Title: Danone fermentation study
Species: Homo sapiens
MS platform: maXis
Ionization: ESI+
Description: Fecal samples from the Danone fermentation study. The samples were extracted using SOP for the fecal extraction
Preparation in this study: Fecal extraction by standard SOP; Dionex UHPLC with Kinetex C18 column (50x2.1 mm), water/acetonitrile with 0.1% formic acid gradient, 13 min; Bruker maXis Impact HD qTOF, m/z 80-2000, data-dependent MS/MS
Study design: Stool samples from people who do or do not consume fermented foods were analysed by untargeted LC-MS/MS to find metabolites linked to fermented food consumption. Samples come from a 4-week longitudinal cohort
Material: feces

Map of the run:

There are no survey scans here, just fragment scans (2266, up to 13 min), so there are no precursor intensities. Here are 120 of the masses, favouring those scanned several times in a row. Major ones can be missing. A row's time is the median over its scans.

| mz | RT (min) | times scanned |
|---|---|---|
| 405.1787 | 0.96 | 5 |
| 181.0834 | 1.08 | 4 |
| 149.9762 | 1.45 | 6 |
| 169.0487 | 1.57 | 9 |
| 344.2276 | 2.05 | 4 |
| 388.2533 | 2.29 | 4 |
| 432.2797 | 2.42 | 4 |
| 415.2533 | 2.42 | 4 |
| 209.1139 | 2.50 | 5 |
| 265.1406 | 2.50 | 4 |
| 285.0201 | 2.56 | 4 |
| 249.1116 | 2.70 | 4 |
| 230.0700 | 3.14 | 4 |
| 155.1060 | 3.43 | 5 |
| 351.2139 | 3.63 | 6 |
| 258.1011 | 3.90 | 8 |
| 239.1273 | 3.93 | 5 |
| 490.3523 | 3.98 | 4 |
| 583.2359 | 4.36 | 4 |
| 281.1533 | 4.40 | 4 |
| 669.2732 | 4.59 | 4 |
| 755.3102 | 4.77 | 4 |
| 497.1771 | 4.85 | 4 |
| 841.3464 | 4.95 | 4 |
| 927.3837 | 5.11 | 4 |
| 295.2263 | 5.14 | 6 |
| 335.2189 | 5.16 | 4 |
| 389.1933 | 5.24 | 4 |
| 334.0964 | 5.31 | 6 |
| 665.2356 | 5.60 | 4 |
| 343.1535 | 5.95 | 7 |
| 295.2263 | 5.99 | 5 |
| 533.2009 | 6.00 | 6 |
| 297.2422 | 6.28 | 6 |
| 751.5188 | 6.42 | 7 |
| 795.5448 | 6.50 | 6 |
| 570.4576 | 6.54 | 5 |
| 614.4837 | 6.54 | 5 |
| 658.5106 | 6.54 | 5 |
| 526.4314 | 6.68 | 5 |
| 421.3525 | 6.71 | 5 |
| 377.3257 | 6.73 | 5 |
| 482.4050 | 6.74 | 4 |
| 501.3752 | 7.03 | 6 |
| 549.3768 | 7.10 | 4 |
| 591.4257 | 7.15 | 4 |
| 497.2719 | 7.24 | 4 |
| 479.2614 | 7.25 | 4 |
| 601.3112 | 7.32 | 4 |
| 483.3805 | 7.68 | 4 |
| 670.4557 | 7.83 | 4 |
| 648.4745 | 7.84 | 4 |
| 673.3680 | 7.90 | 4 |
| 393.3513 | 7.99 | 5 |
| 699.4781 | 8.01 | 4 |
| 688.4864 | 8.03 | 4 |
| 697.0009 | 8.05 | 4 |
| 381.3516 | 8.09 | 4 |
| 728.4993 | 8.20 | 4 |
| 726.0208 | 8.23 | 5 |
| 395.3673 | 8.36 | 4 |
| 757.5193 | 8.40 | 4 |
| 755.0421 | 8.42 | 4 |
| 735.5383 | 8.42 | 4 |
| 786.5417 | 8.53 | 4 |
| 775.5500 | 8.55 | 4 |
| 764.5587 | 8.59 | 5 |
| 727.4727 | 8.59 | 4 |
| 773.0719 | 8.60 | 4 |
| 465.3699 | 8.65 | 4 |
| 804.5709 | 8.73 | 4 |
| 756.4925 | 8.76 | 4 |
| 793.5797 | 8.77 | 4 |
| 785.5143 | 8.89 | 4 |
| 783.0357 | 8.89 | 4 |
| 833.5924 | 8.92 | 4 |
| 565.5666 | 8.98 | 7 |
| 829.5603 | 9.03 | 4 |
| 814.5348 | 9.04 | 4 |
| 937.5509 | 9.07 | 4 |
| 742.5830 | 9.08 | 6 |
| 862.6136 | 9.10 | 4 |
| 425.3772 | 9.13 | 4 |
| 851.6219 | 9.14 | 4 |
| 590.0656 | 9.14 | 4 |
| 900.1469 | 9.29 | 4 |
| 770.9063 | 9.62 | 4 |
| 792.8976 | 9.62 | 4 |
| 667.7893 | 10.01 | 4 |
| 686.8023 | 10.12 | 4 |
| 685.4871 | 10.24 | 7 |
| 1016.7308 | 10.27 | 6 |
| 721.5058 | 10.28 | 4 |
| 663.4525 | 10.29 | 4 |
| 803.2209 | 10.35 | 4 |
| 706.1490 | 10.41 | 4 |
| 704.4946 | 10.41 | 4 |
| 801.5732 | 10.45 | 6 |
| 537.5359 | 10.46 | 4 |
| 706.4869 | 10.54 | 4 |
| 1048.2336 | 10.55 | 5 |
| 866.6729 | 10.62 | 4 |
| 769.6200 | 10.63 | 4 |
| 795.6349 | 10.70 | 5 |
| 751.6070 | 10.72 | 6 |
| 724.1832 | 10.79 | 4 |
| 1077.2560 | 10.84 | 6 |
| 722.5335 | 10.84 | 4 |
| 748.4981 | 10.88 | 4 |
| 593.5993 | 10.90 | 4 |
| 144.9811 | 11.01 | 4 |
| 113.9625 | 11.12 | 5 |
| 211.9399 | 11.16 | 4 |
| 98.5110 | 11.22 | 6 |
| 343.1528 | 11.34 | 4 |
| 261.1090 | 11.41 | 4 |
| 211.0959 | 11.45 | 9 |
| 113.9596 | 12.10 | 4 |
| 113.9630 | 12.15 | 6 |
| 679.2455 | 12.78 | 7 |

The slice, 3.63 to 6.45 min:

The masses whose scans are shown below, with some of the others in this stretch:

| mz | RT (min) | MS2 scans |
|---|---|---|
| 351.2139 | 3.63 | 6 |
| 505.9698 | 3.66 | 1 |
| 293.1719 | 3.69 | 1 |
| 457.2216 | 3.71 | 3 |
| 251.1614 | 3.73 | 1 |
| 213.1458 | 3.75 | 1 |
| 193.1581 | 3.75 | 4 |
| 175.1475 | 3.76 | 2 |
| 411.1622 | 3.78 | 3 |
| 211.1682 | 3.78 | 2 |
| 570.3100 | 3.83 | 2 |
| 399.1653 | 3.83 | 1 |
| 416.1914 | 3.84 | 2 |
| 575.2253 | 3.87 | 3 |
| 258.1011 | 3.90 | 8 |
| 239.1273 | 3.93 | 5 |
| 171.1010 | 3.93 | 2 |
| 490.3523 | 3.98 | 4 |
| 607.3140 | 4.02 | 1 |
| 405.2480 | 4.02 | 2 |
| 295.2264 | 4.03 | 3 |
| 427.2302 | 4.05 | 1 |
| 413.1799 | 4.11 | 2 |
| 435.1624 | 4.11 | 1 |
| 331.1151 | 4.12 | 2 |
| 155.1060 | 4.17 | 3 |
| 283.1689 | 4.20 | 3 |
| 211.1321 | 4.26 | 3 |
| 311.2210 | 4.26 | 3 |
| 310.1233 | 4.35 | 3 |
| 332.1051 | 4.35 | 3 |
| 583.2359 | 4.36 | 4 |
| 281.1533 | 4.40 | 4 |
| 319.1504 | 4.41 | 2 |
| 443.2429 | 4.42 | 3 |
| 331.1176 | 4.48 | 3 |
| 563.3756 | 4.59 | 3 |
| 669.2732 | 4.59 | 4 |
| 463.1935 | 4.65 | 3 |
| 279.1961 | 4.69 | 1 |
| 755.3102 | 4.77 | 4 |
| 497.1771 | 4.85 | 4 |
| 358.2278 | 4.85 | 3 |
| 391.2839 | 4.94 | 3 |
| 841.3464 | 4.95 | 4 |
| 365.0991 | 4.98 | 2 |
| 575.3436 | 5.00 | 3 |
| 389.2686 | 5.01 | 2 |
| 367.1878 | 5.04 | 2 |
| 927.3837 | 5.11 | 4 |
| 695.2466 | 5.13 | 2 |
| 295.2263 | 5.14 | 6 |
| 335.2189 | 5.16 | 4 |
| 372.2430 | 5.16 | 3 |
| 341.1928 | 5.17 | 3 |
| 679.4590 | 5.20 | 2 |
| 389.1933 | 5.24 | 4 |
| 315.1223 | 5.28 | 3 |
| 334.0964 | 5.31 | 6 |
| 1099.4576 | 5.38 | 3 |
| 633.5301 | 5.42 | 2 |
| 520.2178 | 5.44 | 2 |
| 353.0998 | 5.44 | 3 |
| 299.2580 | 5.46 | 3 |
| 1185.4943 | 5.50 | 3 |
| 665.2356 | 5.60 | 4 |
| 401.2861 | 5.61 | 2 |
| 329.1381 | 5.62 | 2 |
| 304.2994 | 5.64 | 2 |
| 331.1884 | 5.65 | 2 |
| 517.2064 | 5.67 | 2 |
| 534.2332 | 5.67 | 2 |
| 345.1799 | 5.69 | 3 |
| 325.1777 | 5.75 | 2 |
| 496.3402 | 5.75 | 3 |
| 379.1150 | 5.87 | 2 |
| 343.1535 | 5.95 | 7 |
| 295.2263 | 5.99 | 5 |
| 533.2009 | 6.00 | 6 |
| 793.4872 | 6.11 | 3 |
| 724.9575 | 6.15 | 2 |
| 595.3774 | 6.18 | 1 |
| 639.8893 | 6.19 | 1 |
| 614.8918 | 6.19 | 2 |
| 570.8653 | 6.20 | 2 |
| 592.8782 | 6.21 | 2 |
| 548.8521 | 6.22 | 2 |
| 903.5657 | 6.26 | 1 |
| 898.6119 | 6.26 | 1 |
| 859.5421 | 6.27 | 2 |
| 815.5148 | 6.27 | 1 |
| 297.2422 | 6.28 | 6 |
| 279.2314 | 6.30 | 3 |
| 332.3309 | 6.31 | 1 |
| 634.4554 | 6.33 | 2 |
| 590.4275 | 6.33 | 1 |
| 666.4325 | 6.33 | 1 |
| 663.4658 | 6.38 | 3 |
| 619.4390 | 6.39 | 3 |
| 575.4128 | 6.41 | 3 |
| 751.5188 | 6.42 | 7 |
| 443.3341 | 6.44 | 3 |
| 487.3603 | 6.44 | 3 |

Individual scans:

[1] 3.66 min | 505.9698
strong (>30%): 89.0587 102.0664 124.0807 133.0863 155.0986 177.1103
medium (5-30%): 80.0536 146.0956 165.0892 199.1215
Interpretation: By mass alone: 146.0956 C10H12N+, 133.0863 C6H13O3+, 89.0587 C4H9O2+.

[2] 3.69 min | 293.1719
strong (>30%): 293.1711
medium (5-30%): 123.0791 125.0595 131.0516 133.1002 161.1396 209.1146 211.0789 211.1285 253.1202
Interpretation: Ion formula probably C15H26NaO4+. A better scan would help confirm this.

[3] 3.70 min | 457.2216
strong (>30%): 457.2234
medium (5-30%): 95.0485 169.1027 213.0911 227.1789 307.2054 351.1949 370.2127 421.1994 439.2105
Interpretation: Ion formula probably C26H33O7+.
Fragment ions:
  95.0485 C6H7O+
  213.0911 C14H13O2+
  227.1789 C17H23+
  307.2054 C22H27O+
  351.1949 C23H27O3+
  370.2127 C23H30O4+•
  421.1994 C26H29O5+
  439.2105 C26H31O6+
  457.2234 precursor

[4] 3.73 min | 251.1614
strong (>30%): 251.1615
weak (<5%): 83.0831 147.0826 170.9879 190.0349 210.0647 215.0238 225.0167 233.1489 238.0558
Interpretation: Ion formula probably C13H24NaO3+. A better scan would help confirm this.

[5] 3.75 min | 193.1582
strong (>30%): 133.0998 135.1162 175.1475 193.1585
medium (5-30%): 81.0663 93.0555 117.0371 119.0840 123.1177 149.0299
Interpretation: Ion formula C13H21O+; adduct and structure open. A better scan would help confirm this.
Fragment ions:
  135.1162 C10H15+
  175.1475 C13H19+
  193.1585 precursor
Chance of each structure for C13H20O [M+H]+:
  39% Ionone, CC(=O)C=CC1C(C)=CCCC1(C)C
  5% 1-(3-methyl-6-prop-1-en-2-ylcyclohex-2-en-1-yl)propan-2-one, C=C(C)C1CCC(C)=CC1CC(C)=O
  56% other

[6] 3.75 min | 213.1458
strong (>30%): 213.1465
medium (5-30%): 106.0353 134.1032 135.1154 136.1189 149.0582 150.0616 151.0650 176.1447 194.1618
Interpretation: Not annotated.

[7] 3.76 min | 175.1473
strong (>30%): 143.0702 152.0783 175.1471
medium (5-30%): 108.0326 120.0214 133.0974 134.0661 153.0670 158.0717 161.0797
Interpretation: Ion formula probably C13H19+. Another ion of the same compound would help confirm this. Much of the strong signal is not assigned to this ion.

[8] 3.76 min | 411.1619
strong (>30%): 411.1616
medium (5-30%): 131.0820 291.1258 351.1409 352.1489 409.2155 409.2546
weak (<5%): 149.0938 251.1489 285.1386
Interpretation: Ion formula probably C18H28NaO9+. A better scan would help confirm this.

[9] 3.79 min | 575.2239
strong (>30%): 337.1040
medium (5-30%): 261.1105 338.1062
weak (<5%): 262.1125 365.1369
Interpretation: Ion formula probably C31H36NaO9+.
Fragment ions:
  337.1040 C18H18NaO5+

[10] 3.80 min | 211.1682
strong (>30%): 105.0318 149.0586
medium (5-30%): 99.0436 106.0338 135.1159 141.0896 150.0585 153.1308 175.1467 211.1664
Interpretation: Ion formula probably C13H23O2+. A better scan would help confirm this. Much of the strong signal is not assigned to this ion.

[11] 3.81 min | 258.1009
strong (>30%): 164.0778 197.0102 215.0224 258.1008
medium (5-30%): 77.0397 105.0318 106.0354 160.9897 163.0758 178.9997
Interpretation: Reads as calcium adduct ion (CaC10H20NO4+).

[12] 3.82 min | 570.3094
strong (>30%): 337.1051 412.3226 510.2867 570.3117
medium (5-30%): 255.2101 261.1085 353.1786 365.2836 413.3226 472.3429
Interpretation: Likely formula C29H47NO8S ([M+H]+, ion C29H48NO8S+).

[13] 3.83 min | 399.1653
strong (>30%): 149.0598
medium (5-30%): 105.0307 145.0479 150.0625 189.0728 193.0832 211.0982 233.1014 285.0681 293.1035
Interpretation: Ion formula probably C19H27O9+. A better scan would help confirm this.
Fragment ions:
  149.0598 C9H9O2+
  233.1014 C10H17O6+

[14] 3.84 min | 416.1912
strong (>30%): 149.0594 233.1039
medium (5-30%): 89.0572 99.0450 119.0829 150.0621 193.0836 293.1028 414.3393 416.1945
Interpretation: Ion formula probably C20H26N5O5+. A better scan would help confirm this.
Fragment ions:
  149.0594 C9H9O2+
  193.0836 C9H11N3O2+•
  233.1039 C11H13N4O2+
  293.1028 C18H15NO3+•
  416.1945 precursor

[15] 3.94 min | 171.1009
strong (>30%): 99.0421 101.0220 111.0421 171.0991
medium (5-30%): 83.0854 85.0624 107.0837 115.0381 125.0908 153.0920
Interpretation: Mass differences fit C4H8 to 115.0381, CH2O2 + H2O to 107.0837. By mass alone: 115.0381 C5H7O3+, 83.0854 C6H11+.

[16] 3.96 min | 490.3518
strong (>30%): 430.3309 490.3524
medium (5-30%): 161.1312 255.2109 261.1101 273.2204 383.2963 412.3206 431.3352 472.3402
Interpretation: Ion formula C29H48NO5+; adduct and structure open. A better scan would help confirm this.
Fragment ions:
  255.2109 C19H27+
  273.2204 C19H29O+
  412.3206 C27H42NO2+
  430.3309 C27H44NO3+
  472.3402 C29H46NO4+
  490.3524 precursor

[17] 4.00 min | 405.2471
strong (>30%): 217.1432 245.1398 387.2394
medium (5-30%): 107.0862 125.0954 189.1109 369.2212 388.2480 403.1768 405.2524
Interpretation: Ion formula probably C20H37O8+.
Fragment ions:
  107.0862 C8H11+
  125.0954 C8H13O+
  189.1109 C9H17O4+
  217.1432 C11H21O4+
  387.2394 C20H35O7+
  405.2524 precursor

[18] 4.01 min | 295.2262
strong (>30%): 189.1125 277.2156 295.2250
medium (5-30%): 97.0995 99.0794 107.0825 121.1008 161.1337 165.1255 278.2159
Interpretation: Ion formula C18H31O3+; adduct and structure open.

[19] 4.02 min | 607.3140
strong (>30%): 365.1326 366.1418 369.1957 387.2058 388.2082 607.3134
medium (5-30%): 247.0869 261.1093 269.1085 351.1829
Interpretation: Likely formula C33H42N4O7 ([M+H]+, ion C33H43N4O7+). A better scan would help confirm this.
Fragment ions:
  247.0869 C16H11N2O+
  261.1093 C10H17N2O6+
  365.1326 C17H21N2O7+
  366.1418 C17H22N2O7+•
  369.1957 C25H25N2O+
  387.2058 C25H27N2O2+
  607.3134 precursor

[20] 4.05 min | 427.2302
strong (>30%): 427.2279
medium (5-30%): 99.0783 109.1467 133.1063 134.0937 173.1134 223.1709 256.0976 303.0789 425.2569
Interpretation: Ion formula C20H36NaO8+; adduct and structure open. Another ion of the same compound would help confirm this.

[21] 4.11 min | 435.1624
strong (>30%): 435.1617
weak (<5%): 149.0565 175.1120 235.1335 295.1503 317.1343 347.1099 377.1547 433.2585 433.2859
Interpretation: Ion formula probably C20H28NaO9+.
Fragment ions:
  149.0565 C7H10NaO2+
  175.1120 C12H15O+
  235.1335 C14H19O3+
  295.1503 C14H24NaO5+
  317.1343 C16H22NaO5+
  347.1099 C16H20NaO7+
  377.1547 C18H26NaO7+
  435.1617 precursor

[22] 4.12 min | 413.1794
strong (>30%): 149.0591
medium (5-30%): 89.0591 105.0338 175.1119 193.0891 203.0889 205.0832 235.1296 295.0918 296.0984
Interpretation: Ion formula probably C21H25N4O5+. A better scan would help confirm this.
Fragment ions:
  105.0338 C7H5O+
  149.0591 C9H9O2+
  175.1119 C12H15O+
  193.0891 C14H11N+•
  205.0832 C10H11N3O2+•
  235.1296 C9H19N2O5+

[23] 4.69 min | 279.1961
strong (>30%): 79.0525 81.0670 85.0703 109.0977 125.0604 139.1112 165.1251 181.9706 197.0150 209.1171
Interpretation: Ion formula probably C17H27O3+.

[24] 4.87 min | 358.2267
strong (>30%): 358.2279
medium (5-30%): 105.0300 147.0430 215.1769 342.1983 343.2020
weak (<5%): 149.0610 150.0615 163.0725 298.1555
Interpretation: Ion formula probably C24H28N3+.

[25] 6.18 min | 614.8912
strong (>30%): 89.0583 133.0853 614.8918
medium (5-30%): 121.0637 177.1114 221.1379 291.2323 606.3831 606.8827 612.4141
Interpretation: No confident match or formula.

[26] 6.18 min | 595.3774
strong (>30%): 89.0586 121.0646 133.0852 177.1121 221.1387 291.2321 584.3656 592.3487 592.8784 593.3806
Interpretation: Ion formula probably C31H56NaO9+. A better scan would help confirm this.

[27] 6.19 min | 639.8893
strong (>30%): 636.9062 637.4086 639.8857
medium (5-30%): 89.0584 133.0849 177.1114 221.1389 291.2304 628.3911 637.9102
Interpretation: Not annotated.

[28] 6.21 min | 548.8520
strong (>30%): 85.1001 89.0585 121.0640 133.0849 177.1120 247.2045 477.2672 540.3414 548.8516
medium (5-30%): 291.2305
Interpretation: No annotation.

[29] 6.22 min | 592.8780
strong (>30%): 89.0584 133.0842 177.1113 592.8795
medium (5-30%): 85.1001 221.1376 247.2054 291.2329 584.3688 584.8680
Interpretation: No confident match or formula.

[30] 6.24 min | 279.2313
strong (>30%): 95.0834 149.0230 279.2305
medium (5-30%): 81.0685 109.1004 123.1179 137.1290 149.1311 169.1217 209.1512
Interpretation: Ion formula C18H31O2+; adduct and structure open.

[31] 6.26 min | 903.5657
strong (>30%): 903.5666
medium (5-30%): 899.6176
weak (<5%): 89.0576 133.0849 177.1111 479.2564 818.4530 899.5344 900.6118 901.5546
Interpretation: Ion formula probably C45H84NaO16+. Another ion of the same compound would help confirm this.

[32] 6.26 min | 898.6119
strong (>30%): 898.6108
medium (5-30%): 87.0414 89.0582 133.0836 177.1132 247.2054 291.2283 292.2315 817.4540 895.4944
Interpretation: Ion formula probably C45H88NO16+. A better scan would help confirm this.

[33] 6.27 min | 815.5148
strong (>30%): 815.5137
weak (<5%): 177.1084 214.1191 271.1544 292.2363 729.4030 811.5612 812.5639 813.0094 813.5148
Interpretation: Ion formula probably C41H76NaO14+. Another ion of the same compound would help confirm this.

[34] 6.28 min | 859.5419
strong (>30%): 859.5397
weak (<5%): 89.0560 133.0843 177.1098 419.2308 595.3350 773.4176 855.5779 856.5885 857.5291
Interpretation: Ion formula probably C43H80NaO15+. A better scan would help confirm this.

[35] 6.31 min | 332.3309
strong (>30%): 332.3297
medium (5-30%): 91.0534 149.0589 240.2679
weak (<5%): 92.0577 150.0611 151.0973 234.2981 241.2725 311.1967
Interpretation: Ion formula C23H42N+; adduct and structure open. A better scan would help confirm this.
Fragment ions:
  91.0534 C7H7+
  240.2679 C16H34N+
  332.3297 precursor

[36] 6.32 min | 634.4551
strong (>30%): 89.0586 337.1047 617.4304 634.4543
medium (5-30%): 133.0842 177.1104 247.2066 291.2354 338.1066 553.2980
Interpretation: Ion formula probably C33H64NO10+. A better scan would help confirm this.

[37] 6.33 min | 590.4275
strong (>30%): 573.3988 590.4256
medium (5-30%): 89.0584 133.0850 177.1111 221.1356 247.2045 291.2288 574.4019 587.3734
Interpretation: Tentatively CCCCCCCCCc1ccc(OCCOCCOCCOCCOCCOCCOCCOCCO)cc1 (C31H56O9, [M+NH4]+). A better scan would help confirm this.
Fragment ions:
  247.2045 C17H27O+
  573.3988 C31H57O9+
  590.4256 precursor
Chance of each structure for C31H56O9 [M+NH4]+:
  62% CCCCCCCCCc1ccc(OCCOCCOCCOCCOCCOCCOCCOCCO)cc1
  38% other

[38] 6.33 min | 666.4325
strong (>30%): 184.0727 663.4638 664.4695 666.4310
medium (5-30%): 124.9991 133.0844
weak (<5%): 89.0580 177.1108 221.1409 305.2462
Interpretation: Ion formula C33H65NO10P+; adduct and structure open. A better scan would help confirm this.

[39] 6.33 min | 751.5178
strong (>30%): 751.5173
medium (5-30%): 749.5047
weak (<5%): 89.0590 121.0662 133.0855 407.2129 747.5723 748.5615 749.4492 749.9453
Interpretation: Ion formula probably C37H76NaO13+. Another ion of the same compound would help confirm this.

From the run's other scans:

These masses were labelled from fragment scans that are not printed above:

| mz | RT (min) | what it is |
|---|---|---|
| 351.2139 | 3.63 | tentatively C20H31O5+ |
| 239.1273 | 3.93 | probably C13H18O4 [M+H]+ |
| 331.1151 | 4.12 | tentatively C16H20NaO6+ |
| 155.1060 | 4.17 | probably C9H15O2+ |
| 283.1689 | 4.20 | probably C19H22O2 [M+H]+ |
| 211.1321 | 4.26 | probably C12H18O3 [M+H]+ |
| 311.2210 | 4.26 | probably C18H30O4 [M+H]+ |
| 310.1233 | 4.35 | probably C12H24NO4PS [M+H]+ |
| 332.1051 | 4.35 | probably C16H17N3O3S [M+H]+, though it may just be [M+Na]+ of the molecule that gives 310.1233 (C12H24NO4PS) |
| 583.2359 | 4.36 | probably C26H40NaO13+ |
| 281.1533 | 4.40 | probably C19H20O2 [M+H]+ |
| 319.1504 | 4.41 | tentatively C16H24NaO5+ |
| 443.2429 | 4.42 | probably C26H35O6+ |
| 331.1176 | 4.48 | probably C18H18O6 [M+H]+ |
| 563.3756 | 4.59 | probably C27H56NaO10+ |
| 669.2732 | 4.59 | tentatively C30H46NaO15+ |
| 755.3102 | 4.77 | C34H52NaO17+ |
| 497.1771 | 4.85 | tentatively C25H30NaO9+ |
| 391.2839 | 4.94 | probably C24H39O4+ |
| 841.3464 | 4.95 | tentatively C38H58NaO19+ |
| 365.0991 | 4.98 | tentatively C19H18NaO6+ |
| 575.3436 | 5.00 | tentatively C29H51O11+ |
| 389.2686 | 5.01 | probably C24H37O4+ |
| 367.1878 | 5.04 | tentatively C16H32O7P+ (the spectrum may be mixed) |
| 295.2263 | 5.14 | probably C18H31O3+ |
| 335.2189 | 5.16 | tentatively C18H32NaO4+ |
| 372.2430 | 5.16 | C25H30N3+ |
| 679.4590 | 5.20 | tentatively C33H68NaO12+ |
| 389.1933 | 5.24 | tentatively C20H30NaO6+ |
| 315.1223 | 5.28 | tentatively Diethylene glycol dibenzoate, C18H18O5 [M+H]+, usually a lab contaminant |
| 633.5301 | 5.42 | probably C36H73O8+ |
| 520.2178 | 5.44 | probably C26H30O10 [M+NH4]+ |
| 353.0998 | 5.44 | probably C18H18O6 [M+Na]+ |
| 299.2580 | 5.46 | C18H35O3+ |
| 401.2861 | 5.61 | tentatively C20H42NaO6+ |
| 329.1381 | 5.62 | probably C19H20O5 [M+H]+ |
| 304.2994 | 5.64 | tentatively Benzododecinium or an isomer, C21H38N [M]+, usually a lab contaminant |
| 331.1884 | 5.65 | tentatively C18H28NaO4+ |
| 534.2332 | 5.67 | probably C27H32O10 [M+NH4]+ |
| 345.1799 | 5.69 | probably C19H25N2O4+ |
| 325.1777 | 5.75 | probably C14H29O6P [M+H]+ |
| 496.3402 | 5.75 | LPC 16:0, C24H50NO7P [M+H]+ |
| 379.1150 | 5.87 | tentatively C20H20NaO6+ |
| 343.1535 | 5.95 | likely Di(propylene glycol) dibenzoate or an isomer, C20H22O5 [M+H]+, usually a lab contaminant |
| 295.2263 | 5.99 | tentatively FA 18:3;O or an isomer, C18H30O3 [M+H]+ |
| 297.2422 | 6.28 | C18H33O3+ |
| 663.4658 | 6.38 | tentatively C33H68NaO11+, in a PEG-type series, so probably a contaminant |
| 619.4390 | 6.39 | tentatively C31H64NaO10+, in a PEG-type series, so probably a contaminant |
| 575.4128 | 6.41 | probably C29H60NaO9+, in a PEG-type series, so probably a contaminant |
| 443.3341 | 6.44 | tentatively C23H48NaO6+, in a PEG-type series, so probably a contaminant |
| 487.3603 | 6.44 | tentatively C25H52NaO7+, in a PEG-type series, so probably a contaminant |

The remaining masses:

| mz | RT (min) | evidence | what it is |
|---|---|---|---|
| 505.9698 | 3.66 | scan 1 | unlabelled |
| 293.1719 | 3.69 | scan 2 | tentatively C15H26NaO4+ |
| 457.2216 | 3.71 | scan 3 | tentatively C26H33O7+ |
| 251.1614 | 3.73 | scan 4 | tentatively C13H24NaO3+ |
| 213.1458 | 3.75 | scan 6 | unlabelled |
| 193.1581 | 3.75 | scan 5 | probably C13H21O+ |
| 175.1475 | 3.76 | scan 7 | tentatively C13H19+ (the spectrum may be mixed) |
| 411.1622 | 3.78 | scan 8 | tentatively C18H28NaO9+ |
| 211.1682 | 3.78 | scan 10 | tentatively C13H23O2+ (the spectrum may be mixed) |
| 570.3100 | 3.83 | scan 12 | probably C29H47NO8S [M+H]+ |
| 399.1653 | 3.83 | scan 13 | tentatively C19H27O9+ |
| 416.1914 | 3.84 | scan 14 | tentatively C20H26N5O5+ |
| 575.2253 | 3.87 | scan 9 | tentatively C31H36NaO9+ |
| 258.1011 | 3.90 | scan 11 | probably a calcium adduct ion |
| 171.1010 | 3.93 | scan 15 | unlabelled |
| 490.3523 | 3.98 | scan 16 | probably C29H48NO5+ |
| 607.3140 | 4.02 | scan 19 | probably C33H42N4O7 [M+H]+ |
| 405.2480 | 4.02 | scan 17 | tentatively C20H37O8+ |
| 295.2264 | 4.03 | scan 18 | probably C18H31O3+ |
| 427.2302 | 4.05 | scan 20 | probably C20H36NaO8+ |
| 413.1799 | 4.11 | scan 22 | tentatively C21H25N4O5+ |
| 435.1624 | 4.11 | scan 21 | tentatively C20H28NaO9+ |
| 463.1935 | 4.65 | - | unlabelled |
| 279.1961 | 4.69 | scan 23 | tentatively C17H27O3+ |
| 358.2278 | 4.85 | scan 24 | tentatively C24H28N3+ |
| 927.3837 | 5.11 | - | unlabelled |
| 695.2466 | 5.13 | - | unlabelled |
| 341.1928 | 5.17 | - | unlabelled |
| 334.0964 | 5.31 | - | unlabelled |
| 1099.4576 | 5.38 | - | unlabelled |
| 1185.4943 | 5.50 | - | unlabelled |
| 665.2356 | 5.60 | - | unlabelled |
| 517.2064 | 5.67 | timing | probably [M+H]+ of the molecule that gives 534.2332 (C27H32O10) |
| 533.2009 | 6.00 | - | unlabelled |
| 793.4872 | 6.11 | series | likely a PEG-type polymer or detergent, in a series with steps of C2H4O |
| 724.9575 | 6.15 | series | likely a PEG-type polymer or detergent, in a series with steps of C2H4O |
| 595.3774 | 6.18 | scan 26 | tentatively C31H56NaO9+ |
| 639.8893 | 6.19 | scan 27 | unlabelled |
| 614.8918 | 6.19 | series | likely a PEG-type polymer or detergent, in a series with steps of C2H4O |
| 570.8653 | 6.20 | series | likely a PEG-type polymer or detergent, in a series with steps of C2H4O |
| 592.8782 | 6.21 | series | likely a PEG-type polymer or detergent, in a series with steps of C2H4O |
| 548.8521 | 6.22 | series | likely a PEG-type polymer or detergent, in a series with steps of C2H4O |
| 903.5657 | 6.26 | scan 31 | tentatively C45H84NaO16+ |
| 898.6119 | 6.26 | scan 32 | tentatively C45H88NO16+ |
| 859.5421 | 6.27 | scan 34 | tentatively C43H80NaO15+ |
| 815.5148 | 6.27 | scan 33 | tentatively C41H76NaO14+ |
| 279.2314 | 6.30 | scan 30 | probably C18H31O2+ |
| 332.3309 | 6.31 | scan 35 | probably C23H42N+ |
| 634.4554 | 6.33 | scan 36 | tentatively C33H64NO10+ |
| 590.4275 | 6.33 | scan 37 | tentatively CCCCCCCCCc1ccc(OCCOCCOCCOCCOCCOCCOCCOCCO)cc1, C31H56O9 [M+NH4]+, usually a lab contaminant |
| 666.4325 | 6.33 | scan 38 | probably C33H65NO10P+ |
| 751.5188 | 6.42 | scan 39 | tentatively C37H76NaO13+, in a PEG-type series, so probably a contaminant |

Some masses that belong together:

- At 5.67 min, 2 masses probably come from one molecule, C27H32O10: 534.2332 [M+NH4]+ and 517.2064 [M+H]+.